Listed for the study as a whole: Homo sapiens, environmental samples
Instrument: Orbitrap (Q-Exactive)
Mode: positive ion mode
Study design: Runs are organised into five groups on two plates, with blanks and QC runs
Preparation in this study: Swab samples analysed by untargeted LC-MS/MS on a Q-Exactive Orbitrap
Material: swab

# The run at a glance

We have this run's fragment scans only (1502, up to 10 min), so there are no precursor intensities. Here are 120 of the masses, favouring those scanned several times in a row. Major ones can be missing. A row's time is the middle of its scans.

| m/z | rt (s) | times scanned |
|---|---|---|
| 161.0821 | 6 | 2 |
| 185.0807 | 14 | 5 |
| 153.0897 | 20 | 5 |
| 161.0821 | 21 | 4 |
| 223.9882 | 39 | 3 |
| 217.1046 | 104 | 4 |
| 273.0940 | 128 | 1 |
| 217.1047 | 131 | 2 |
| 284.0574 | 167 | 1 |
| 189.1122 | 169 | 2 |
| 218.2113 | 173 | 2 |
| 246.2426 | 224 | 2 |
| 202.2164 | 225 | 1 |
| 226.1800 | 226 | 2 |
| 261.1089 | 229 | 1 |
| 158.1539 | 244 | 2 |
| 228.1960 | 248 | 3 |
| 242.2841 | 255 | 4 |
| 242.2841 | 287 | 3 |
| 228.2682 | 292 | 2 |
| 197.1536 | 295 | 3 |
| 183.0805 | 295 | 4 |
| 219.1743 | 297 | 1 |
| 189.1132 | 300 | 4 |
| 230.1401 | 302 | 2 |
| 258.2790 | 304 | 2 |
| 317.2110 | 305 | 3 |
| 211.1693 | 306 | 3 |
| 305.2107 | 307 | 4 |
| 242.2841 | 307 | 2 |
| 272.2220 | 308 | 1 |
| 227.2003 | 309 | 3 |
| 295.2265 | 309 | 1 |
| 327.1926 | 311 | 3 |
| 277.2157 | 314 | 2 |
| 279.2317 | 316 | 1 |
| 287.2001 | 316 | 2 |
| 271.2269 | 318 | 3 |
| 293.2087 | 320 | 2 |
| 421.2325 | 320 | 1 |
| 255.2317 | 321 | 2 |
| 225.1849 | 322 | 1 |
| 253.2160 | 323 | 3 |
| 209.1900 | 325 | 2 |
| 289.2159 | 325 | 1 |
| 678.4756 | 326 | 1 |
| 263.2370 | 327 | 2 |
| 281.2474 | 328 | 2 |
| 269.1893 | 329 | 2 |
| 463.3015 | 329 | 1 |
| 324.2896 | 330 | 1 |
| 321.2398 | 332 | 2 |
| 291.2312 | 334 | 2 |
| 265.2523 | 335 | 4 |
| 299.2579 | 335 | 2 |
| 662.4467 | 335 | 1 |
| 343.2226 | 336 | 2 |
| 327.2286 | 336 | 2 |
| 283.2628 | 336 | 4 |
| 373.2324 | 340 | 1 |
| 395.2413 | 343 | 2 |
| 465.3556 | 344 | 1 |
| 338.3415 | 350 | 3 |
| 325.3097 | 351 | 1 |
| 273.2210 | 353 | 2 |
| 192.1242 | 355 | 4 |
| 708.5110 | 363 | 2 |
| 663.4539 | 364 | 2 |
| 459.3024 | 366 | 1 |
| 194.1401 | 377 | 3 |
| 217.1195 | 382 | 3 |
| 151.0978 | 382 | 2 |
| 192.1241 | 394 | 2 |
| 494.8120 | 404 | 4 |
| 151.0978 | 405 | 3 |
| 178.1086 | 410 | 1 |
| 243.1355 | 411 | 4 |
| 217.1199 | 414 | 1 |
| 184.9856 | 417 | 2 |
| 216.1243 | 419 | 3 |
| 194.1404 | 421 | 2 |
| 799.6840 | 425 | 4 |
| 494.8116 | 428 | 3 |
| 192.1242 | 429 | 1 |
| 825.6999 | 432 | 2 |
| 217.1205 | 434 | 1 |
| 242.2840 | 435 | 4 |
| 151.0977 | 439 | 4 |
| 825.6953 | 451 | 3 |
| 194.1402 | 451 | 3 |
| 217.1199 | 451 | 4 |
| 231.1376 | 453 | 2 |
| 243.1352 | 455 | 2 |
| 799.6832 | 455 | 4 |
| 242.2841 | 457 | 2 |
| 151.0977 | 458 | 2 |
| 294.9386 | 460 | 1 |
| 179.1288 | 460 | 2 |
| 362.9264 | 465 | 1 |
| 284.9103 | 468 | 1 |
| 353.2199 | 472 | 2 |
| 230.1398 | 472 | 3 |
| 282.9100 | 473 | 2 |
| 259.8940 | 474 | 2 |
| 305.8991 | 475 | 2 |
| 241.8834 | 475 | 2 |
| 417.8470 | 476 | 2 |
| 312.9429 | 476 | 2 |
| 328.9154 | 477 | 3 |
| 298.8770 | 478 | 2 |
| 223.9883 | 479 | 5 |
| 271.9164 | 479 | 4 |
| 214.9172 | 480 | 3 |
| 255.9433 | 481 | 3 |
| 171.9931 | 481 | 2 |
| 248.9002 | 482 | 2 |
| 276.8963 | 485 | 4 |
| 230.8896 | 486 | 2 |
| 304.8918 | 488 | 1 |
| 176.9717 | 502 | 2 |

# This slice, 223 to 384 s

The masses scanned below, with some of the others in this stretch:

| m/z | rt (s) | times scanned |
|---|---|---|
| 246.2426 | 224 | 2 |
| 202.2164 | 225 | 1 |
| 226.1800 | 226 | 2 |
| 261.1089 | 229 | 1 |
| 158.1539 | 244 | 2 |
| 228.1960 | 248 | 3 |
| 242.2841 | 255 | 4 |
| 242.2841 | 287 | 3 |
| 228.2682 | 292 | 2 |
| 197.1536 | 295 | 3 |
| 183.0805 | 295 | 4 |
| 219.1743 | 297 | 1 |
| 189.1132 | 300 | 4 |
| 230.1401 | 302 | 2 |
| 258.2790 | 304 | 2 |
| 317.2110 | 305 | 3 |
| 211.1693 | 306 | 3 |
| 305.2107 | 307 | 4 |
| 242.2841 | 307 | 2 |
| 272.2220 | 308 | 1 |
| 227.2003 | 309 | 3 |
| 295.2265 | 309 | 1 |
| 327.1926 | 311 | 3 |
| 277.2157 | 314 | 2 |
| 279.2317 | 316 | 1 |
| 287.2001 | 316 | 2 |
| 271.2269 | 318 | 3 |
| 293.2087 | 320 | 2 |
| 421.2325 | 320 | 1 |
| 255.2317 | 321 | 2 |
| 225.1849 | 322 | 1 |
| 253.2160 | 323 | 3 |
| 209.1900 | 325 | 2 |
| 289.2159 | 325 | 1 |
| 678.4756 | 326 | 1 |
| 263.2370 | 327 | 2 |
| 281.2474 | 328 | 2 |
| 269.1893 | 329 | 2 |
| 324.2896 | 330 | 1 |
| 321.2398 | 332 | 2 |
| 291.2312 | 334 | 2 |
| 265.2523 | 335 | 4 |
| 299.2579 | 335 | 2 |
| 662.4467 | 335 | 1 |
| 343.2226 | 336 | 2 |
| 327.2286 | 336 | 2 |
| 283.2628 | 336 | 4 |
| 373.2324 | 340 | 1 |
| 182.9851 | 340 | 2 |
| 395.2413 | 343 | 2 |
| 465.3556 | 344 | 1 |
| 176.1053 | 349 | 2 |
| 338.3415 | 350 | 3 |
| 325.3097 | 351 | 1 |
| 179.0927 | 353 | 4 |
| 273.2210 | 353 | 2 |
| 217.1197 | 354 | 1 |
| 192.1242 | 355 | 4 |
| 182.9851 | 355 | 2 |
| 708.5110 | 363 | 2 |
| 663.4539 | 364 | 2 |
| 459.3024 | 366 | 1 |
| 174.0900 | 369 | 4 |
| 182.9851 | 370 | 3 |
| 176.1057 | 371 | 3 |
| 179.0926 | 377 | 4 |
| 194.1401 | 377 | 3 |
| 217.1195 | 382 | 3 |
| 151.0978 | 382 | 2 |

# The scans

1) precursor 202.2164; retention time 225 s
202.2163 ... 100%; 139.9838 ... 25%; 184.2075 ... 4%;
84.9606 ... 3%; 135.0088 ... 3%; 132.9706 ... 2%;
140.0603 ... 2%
Ion formula probably C12H28NO+. A better scan would help confirm this.

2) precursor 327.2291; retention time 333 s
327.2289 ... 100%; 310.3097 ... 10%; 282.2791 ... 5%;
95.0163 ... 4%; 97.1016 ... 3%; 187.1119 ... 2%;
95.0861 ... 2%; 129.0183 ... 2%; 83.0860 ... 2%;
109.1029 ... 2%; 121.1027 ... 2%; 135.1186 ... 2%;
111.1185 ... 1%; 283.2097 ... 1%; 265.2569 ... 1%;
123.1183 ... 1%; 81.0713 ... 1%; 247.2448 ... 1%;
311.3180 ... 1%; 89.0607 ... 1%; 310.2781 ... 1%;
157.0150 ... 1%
By mass alone: 97.1016 C7H13+, 95.0861 C7H11+, 83.0860 C6H11+.

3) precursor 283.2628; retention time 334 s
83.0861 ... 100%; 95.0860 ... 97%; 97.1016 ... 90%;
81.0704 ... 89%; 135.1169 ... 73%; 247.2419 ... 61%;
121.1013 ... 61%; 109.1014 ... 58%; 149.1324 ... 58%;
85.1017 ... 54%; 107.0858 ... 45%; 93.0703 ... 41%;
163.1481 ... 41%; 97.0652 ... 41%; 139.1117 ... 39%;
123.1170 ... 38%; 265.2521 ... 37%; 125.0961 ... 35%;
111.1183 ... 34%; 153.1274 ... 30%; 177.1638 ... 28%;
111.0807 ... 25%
Ion C18H35O2+, likely [M+H]+ of C18H34O2; structure open. (p = 0.87). Class: Fatty Acyls.
Peak formulas, by exact mass:
81.0704 C6H9+
83.0861 C6H11+
85.1017 C6H13+
93.0703 C7H9+
95.0860 C7H11+
97.0652 C6H9O+
97.1016 C7H13+
107.0858 C8H11+
109.1014 C8H13+
111.0807 C7H11O+
121.1013 C9H13+
123.1170 C9H15+
125.0961 C8H13O+
135.1169 C10H15+
139.1117 C9H15O+
149.1324 C11H17+
153.1274 C10H17O+

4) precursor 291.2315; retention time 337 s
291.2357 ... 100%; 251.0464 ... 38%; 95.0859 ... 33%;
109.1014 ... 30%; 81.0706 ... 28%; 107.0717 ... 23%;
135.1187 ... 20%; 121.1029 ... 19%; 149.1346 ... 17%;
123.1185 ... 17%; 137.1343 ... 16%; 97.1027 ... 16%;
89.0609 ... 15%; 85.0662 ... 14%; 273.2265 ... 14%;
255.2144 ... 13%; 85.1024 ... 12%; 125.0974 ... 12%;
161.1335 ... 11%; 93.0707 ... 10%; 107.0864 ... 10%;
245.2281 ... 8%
Neutral losses: CH2O2 to 245.2281. By mass alone: 161.1335 C12H17+, 109.1014 C8H13+, 107.0864 C8H11+, 95.0859 C7H11+, 93.0707 C7H9+, 81.0706 C6H9+.

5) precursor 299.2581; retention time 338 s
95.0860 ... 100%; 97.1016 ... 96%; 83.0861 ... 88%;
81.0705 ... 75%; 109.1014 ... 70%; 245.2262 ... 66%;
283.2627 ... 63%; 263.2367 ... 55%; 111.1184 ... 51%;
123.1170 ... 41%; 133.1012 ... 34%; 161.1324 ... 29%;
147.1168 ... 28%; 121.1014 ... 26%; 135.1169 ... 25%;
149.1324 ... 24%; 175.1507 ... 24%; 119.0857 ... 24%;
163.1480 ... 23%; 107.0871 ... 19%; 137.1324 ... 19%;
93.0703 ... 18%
Ion C18H35O3+, likely [M+H]+ of C18H34O3; structure open. (p = 0.80).
Peak formulas, by exact mass:
81.0705 C6H9+
83.0861 C6H11+
93.0703 C7H9+
95.0860 C7H11+
97.1016 C7H13+
109.1014 C8H13+
119.0857 C9H11+
121.1014 C9H13+
123.1170 C9H15+
133.1012 C10H13+
135.1169 C10H15+
137.1324 C10H17+
147.1168 C11H15+
149.1324 C11H17+
161.1324 C12H17+
163.1480 C12H19+
Structure candidates for C18H34O3 [M+H]+, most likely first:
FA 18:1+1O, CCCCCCCCC1OC1CCCCCCCC(=O)O 0.31
10-Oxooctadecanoic acid, CCCCCCCCC(=O)CCCCCCCCC(=O)O 0.05
12-Oxooctadecanoic acid, CCCCCCC(=O)CCCCCCCCCCC(=O)O 0.04
not listed 0.60

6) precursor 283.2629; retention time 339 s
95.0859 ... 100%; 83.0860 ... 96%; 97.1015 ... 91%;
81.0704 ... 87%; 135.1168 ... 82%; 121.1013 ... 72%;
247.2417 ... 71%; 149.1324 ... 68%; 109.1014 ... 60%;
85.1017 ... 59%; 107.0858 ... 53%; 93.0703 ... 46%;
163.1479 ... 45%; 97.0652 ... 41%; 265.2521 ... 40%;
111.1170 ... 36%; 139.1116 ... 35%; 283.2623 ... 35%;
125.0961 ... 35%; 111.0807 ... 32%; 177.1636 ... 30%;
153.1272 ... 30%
Ion C18H35O2+, likely [M+H]+ of C18H34O2; structure open. (p = 0.87). Class: Fatty Acyls.
Peak formulas, by exact mass:
81.0704 C6H9+
83.0860 C6H11+
85.1017 C6H13+
93.0703 C7H9+
95.0859 C7H11+
97.0652 C6H9O+
97.1015 C7H13+
107.0858 C8H11+
109.1014 C8H13+
111.0807 C7H11O+
111.1170 C8H15+
121.1013 C9H13+
125.0961 C8H13O+
135.1168 C10H15+
139.1116 C9H15O+
149.1324 C11H17+
153.1272 C10H17O+
283.2623 precursor

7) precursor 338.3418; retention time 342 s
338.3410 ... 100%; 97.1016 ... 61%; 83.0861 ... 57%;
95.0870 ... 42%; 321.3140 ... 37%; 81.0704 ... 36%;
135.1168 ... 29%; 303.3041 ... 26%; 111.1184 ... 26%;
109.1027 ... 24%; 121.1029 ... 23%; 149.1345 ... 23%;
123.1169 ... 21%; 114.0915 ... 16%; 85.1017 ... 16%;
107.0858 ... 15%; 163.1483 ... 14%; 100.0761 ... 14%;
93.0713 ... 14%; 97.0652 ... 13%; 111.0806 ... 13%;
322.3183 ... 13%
By mass alone: 123.1169 C9H15+, 114.0915 C6H12NO+, 111.0806 C7H11O+, 107.0858 C8H11+, 100.0761 C5H10NO+, 97.1016 C7H13+, 97.0652 C6H9O+, 85.1017 C6H13+, 83.0861 C6H11+, 81.0704 C6H9+.

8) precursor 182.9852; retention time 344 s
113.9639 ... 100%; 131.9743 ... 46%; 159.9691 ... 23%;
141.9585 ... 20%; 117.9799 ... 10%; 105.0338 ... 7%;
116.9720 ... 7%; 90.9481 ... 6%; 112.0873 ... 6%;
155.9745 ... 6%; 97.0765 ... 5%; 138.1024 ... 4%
Likely inorganic or metal-containing ion. (p = 0.80)

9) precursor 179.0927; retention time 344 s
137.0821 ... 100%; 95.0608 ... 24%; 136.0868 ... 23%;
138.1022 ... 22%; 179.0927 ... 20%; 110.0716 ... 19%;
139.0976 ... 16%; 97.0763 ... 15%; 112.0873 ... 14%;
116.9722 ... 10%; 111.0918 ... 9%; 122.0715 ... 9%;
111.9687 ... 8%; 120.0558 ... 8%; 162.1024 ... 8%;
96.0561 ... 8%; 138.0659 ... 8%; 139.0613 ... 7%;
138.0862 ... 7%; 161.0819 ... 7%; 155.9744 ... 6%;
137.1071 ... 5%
Ion C8H11N4O+, likely [M+H]+ of C8H10N4O; structure open. (p = 0.83).
Peak formulas, by exact mass:
95.0608 C5H7N2+
96.0561 C4H6N3+
97.0763 C5H9N2+
110.0716 C5H8N3+
111.0918 C6H11N2+
112.0873 C5H10N3+
120.0558 C6H6N3+
122.0715 C6H8N3+
136.0868 C7H10N3+
137.0821 C6H9N4+
138.0659 C6H8N3O+
139.0613 C5H7N4O+
161.0819 C8H9N4+
179.0927 precursor

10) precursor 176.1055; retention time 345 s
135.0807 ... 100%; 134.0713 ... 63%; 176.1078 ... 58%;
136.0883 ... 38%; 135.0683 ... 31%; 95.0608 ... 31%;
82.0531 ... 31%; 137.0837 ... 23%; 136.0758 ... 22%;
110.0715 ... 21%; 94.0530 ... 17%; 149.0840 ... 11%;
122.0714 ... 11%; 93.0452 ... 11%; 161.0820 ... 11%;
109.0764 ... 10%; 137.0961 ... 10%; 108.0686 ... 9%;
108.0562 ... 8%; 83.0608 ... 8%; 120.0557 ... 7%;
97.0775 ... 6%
By mass alone: 136.0758 C8H10NO+, 135.0807 C9H11O+, 122.0714 C6H8N3+, 120.0557 C6H6N3+, 110.0715 C5H8N3+, 109.0764 C6H9N2+, 108.0562 C5H6N3+. Possible markers: 136.0758 (tyrosine immonium), 110.0715 (histidine immonium).

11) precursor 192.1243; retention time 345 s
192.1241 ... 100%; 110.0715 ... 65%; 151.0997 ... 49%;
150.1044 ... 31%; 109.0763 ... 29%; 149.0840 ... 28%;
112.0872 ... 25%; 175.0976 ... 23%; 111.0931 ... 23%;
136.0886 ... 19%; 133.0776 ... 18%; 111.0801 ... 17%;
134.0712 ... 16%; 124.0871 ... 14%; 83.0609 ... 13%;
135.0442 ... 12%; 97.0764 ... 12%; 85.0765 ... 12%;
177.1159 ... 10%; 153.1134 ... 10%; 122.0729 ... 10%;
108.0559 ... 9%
The ion is C9H14N5+. A better scan would help confirm this. (p = 0.98).
Peak formulas, by exact mass:
83.0609 C4H7N2+
85.0765 C4H9N2+
97.0764 C5H9N2+
108.0559 C5H6N3+
109.0763 C6H9N2+
110.0715 C5H8N3+
112.0872 C5H10N3+
124.0871 C6H10N3+
134.0712 C7H8N3+
153.1134 C7H13N4+
175.0976 C9H11N4+
192.1241 precursor

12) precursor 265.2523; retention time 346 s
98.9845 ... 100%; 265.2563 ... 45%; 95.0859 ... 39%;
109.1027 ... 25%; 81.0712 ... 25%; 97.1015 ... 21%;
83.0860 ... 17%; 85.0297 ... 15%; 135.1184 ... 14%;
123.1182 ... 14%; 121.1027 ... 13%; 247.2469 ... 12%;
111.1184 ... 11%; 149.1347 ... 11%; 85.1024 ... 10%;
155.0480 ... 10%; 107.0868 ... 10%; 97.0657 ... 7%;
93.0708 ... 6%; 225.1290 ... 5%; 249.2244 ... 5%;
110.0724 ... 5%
This mass peaks at the same time as that of scan 3, and together they fit one molecule, C18H34O2, as [M+H]+ there and [M+H-H2O]+ here. That would make the ion C18H33O+.

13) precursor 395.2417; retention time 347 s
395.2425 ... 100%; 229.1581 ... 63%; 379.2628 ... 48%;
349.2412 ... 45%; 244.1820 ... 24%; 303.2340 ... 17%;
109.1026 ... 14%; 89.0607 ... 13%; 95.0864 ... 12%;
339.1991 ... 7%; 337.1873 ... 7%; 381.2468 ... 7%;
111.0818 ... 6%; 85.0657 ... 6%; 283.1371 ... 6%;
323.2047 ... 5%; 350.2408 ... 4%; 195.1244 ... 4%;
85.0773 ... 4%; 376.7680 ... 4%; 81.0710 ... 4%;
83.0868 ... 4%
Ion formula probably C20H36NaO6+. A better scan would help confirm this.

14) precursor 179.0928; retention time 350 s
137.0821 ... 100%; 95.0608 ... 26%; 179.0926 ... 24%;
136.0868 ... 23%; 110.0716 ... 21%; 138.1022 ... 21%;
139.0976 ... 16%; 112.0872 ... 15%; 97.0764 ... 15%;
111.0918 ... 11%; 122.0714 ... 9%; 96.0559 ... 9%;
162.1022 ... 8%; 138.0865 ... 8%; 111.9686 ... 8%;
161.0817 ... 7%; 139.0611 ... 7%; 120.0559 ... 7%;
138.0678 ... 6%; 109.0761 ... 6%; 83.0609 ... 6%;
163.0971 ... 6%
Ion C8H11N4O+, likely [M+H]+ of C8H10N4O; structure open. (p = 0.83).
Peak formulas, by exact mass:
83.0609 C4H7N2+
95.0608 C5H7N2+
96.0559 C4H6N3+
97.0764 C5H9N2+
109.0761 C6H9N2+
110.0716 C5H8N3+
111.0918 C6H11N2+
112.0872 C5H10N3+
120.0559 C6H6N3+
122.0714 C6H8N3+
136.0868 C7H10N3+
137.0821 C6H9N4+
139.0611 C5H7N4O+
179.0926 precursor

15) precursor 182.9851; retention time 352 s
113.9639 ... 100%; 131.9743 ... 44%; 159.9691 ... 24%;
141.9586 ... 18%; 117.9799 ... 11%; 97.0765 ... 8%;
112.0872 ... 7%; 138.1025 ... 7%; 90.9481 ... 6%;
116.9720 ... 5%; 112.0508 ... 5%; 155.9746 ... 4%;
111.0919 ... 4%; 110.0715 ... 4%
Likely inorganic or metal-containing ion. (p = 0.80)

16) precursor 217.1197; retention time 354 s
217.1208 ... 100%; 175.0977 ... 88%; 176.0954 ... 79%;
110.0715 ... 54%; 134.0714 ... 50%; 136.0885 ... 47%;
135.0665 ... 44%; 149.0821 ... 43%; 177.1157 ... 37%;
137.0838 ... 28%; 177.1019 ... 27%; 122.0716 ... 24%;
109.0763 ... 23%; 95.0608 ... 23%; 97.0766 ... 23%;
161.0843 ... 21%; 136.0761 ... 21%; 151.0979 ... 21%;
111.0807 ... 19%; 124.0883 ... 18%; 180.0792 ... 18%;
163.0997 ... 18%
Ion formula probably C10H13N6+. A better scan would help confirm this.

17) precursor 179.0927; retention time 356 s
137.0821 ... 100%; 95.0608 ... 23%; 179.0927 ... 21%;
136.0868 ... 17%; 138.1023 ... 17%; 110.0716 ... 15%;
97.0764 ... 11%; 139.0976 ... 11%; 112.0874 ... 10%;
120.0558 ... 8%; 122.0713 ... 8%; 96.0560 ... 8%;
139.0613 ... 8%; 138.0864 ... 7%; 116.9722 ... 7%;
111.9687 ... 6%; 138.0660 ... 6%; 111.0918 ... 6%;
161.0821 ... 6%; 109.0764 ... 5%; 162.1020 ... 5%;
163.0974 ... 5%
Ion C8H11N4O+, likely [M+H]+ of C8H10N4O; structure open. (p = 0.83).
Peak formulas, by exact mass:
95.0608 C5H7N2+
96.0560 C4H6N3+
97.0764 C5H9N2+
109.0764 C6H9N2+
110.0716 C5H8N3+
111.0918 C6H11N2+
112.0874 C5H10N3+
120.0558 C6H6N3+
122.0713 C6H8N3+
136.0868 C7H10N3+
137.0821 C6H9N4+
138.0660 C6H8N3O+
139.0613 C5H7N4O+
161.0821 C8H9N4+
179.0927 precursor

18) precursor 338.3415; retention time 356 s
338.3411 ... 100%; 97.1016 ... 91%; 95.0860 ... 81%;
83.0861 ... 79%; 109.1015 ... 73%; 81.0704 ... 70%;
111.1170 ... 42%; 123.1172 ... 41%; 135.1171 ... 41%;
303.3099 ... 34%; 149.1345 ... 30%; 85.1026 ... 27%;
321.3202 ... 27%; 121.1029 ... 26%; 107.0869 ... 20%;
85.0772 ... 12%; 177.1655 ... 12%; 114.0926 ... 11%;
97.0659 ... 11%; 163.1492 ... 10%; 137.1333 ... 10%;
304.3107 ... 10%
Ion C22H44NO+, likely [M+H]+ of C22H43NO; structure open. (p = 0.94). Class: Fatty Acyls.
Peak formulas, by exact mass:
81.0704 C6H9+
83.0861 C6H11+
95.0860 C7H11+
97.0659 C6H9O+
97.1016 C7H13+
107.0869 C8H11+
109.1015 C8H13+
111.1170 C8H15+
114.0926 C6H12NO+
123.1172 C9H15+
135.1171 C10H15+
137.1333 C10H17+
163.1492 C12H19+
177.1655 C13H21+
338.3411 precursor

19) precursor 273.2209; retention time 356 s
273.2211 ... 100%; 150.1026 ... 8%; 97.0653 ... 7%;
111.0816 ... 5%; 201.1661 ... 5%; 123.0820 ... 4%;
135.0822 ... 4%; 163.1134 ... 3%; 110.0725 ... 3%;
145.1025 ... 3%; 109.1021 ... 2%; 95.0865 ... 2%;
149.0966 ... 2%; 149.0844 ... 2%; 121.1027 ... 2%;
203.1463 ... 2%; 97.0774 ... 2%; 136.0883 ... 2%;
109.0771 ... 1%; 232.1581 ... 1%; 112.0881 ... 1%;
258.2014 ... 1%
The ion is C19H29O+. A better scan would help confirm this.

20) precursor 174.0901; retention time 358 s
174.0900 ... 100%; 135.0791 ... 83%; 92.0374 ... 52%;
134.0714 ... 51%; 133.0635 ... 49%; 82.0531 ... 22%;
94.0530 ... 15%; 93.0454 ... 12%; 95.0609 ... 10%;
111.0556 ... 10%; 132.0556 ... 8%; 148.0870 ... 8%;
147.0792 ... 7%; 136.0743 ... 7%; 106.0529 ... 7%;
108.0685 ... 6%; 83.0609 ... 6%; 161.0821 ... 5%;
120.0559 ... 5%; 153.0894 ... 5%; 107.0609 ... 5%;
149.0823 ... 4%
By mass alone: 134.0714 C7H8N3+, 120.0559 C6H6N3+, 107.0609 C6H7N2+, 95.0609 C5H7N2+.

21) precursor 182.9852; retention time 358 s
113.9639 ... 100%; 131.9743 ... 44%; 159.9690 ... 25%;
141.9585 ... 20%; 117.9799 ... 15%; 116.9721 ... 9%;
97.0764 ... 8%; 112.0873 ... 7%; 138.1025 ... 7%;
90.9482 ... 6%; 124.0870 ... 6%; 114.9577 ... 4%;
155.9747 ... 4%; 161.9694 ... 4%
Likely inorganic or metal-containing ion. (p = 0.80)

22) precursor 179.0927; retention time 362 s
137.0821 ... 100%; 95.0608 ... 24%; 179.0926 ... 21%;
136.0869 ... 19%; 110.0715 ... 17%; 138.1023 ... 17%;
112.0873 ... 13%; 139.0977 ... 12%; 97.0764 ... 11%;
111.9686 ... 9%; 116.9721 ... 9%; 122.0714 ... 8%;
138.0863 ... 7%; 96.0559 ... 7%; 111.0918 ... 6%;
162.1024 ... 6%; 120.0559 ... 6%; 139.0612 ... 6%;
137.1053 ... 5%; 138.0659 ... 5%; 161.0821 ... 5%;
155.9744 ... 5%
Ion C8H11N4O+, likely [M+H]+ of C8H10N4O; structure open. (p = 0.83).
Peak formulas, by exact mass:
95.0608 C5H7N2+
96.0559 C4H6N3+
97.0764 C5H9N2+
110.0715 C5H8N3+
111.0918 C6H11N2+
112.0873 C5H10N3+
120.0559 C6H6N3+
122.0714 C6H8N3+
136.0869 C7H10N3+
137.0821 C6H9N4+
138.0659 C6H8N3O+
139.0612 C5H7N4O+
161.0821 C8H9N4+
179.0926 precursor

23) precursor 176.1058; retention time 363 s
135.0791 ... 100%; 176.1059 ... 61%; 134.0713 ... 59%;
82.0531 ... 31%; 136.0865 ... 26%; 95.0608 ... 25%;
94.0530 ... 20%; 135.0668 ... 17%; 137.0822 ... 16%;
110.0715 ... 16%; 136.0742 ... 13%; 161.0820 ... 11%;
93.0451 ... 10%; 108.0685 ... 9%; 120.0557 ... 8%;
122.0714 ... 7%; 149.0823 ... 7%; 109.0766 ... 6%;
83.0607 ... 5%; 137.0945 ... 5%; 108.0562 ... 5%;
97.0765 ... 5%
By mass alone: 149.0823 C7H9N4+, 135.0668 C6H7N4+, 122.0714 C6H8N3+, 120.0557 C6H6N3+, 110.0715 C5H8N3+, 109.0766 C6H9N2+, 108.0562 C5H6N3+. Possible markers: 110.0715 (histidine immonium).

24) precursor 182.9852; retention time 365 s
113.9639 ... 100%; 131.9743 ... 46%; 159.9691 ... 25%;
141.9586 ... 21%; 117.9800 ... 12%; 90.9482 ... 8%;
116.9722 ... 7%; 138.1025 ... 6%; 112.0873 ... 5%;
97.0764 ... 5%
Likely inorganic or metal-containing ion. (p = 0.80)

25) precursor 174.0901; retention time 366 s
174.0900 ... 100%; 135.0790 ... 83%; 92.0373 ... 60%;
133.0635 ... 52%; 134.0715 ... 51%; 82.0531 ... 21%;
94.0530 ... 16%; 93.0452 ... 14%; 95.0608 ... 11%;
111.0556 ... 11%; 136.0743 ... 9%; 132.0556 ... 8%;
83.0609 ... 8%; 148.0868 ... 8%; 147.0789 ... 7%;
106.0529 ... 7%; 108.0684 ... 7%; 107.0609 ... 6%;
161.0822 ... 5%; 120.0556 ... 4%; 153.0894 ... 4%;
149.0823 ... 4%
By mass alone: 134.0715 C7H8N3+, 107.0609 C6H7N2+.

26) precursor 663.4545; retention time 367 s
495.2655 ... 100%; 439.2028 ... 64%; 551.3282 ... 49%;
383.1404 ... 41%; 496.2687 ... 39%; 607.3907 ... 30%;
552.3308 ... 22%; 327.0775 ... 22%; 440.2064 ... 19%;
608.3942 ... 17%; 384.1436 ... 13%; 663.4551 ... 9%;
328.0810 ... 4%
The ion is C42H64O4P+.

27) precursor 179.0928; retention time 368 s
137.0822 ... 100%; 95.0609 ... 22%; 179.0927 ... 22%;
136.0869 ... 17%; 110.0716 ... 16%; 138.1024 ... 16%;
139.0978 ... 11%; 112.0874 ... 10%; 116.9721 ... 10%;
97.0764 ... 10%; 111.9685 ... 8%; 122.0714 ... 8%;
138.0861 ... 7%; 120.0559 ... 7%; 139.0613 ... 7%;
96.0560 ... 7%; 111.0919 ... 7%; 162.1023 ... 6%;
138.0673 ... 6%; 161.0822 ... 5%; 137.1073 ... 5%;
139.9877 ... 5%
Ion C8H11N4O+, likely [M+H]+ of C8H10N4O; structure open. (p = 0.83).
Peak formulas, by exact mass:
95.0609 C5H7N2+
96.0560 C4H6N3+
97.0764 C5H9N2+
110.0716 C5H8N3+
111.0919 C6H11N2+
112.0874 C5H10N3+
120.0559 C6H6N3+
122.0714 C6H8N3+
136.0869 C7H10N3+
137.0822 C6H9N4+
138.0673 C6H8N3O+
139.0613 C5H7N4O+
161.0822 C8H9N4+
179.0927 precursor

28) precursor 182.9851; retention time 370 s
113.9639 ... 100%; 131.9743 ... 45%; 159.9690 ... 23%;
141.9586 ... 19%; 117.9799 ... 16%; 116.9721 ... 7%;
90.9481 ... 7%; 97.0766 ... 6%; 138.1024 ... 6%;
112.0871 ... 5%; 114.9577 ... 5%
Likely inorganic or metal-containing ion. (p = 0.80)

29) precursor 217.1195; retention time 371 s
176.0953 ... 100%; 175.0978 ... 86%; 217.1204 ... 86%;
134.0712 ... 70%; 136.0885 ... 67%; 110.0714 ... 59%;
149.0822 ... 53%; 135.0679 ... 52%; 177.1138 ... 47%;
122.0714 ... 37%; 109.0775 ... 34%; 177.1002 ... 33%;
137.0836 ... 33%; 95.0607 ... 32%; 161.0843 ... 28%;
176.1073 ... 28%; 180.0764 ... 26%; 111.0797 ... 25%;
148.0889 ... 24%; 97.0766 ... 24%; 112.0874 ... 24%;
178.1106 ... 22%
Ion formula probably C10H13N6+. A better scan would help confirm this. (p = 0.72).
Peak formulas, by exact mass:
95.0607 C5H7N2+
97.0766 C5H9N2+
110.0714 C5H8N3+
112.0874 C5H10N3+
122.0714 C6H8N3+
134.0712 C7H8N3+
135.0679 C6H7N4+
137.0836 C6H9N4+
149.0822 C7H9N4+
175.0978 C9H11N4+
176.1073 C9H12N4+•
217.1204 precursor

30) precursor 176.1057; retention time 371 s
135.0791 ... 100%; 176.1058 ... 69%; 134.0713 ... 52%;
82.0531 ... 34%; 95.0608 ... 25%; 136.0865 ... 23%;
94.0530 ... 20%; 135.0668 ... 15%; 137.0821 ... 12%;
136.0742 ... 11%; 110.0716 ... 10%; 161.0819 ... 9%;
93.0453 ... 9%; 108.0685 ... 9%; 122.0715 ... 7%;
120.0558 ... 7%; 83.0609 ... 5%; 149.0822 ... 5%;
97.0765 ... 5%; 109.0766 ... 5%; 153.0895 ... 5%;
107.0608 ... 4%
By mass alone: 161.0819 C7H13O4+, 135.0668 C6H7N4+, 134.0713 C7H8N3+, 122.0715 C6H8N3+, 120.0558 C6H6N3+, 110.0716 C5H8N3+, 109.0766 C6H9N2+.

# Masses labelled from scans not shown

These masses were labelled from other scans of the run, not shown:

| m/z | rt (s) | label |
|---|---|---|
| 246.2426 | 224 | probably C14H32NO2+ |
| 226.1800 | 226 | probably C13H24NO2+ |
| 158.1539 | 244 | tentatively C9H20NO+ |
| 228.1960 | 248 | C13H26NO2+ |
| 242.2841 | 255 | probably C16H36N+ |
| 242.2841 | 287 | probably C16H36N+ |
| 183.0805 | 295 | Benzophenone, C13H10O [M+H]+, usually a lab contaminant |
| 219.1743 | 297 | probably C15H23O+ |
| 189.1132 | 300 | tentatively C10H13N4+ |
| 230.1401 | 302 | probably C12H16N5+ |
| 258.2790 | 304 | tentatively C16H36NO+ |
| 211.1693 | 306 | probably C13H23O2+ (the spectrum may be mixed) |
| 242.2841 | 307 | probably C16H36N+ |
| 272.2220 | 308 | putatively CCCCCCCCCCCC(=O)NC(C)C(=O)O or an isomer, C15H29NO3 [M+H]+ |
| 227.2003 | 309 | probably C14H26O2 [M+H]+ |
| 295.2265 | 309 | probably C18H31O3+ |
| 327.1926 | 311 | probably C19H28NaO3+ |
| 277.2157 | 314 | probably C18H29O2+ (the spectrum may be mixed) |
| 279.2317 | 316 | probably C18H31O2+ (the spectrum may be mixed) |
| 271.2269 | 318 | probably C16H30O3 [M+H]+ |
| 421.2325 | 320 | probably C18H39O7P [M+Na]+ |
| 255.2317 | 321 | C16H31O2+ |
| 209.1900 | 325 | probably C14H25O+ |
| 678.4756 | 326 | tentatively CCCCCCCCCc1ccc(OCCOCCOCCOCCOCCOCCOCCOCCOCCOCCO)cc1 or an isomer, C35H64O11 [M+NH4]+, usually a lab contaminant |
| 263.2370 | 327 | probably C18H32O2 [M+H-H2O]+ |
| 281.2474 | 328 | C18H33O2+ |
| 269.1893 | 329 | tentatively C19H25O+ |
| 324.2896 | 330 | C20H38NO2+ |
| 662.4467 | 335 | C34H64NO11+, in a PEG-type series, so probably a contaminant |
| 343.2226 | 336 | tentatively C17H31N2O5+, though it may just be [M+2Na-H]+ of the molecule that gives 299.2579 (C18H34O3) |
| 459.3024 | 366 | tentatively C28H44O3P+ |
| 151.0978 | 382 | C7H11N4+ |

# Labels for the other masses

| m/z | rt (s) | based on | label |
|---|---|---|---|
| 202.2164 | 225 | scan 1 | tentatively C12H28NO+ |
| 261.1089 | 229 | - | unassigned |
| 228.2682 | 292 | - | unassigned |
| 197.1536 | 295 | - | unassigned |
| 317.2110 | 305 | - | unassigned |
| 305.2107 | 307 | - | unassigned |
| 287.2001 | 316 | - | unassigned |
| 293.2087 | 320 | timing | probably [M+Na]+ of the molecule that gives 271.2269 (C16H30O3) |
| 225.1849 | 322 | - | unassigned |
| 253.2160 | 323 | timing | probably [M+H-H2O]+ of the molecule that gives 271.2269 (C16H30O3) |
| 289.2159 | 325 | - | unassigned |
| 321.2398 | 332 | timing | probably [M+Na]+ of the molecule that gives 299.2579 (C18H34O3) |
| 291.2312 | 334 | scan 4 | unassigned |
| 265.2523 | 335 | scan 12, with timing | probably [M+H-H2O]+ of the molecule that gives 283.2628 (C18H34O2) |
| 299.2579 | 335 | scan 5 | probably C18H34O3 [M+H]+ |
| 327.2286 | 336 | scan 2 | unassigned |
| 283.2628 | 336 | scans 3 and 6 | probably C18H34O2 [M+H]+ |
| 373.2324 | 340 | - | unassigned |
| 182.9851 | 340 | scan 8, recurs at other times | probably an inorganic or metal-containing ion (perhaps background, or a peak's tail) |
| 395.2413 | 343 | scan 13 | tentatively C20H36NaO6+ |
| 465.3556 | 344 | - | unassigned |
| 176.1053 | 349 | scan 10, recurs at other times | unassigned (perhaps background, or a peak's tail) |
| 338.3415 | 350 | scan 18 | probably C22H43NO [M+H]+ |
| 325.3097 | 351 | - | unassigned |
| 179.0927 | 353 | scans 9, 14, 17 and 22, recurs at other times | probably C8H10N4O [M+H]+ (perhaps background, or a peak's tail) |
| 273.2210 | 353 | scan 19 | probably C19H29O+ |
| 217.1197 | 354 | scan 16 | tentatively C10H13N6+ |
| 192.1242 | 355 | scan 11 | probably C9H14N5+ |
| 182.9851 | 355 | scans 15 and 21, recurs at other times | probably an inorganic or metal-containing ion (perhaps background, or a peak's tail) |
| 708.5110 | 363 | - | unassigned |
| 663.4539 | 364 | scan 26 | probably C42H64O4P+ |
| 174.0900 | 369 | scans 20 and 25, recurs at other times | unassigned (perhaps background, or a peak's tail) |
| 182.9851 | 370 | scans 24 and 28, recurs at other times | probably an inorganic or metal-containing ion (perhaps background, or a peak's tail) |
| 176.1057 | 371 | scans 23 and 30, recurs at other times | unassigned (perhaps background, or a peak's tail) |
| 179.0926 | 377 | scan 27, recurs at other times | probably C8H10N4O [M+H]+ (perhaps background, or a peak's tail) |
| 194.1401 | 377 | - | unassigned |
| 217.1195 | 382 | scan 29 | tentatively C10H13N6+ |

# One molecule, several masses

- At 318 s, 3 masses probably come from one molecule, C16H30O3: 271.2269 [M+H]+, 293.2087 [M+Na]+ and 253.2160 [M+H-H2O]+.
- At 335 s, 2 masses probably come from one molecule, C18H34O3: 299.2579 [M+H]+ and 321.2398 [M+Na]+.
- At 336 s, 2 masses probably come from one molecule, C18H34O2: 283.2628 [M+H]+ and 265.2523 [M+H-H2O]+.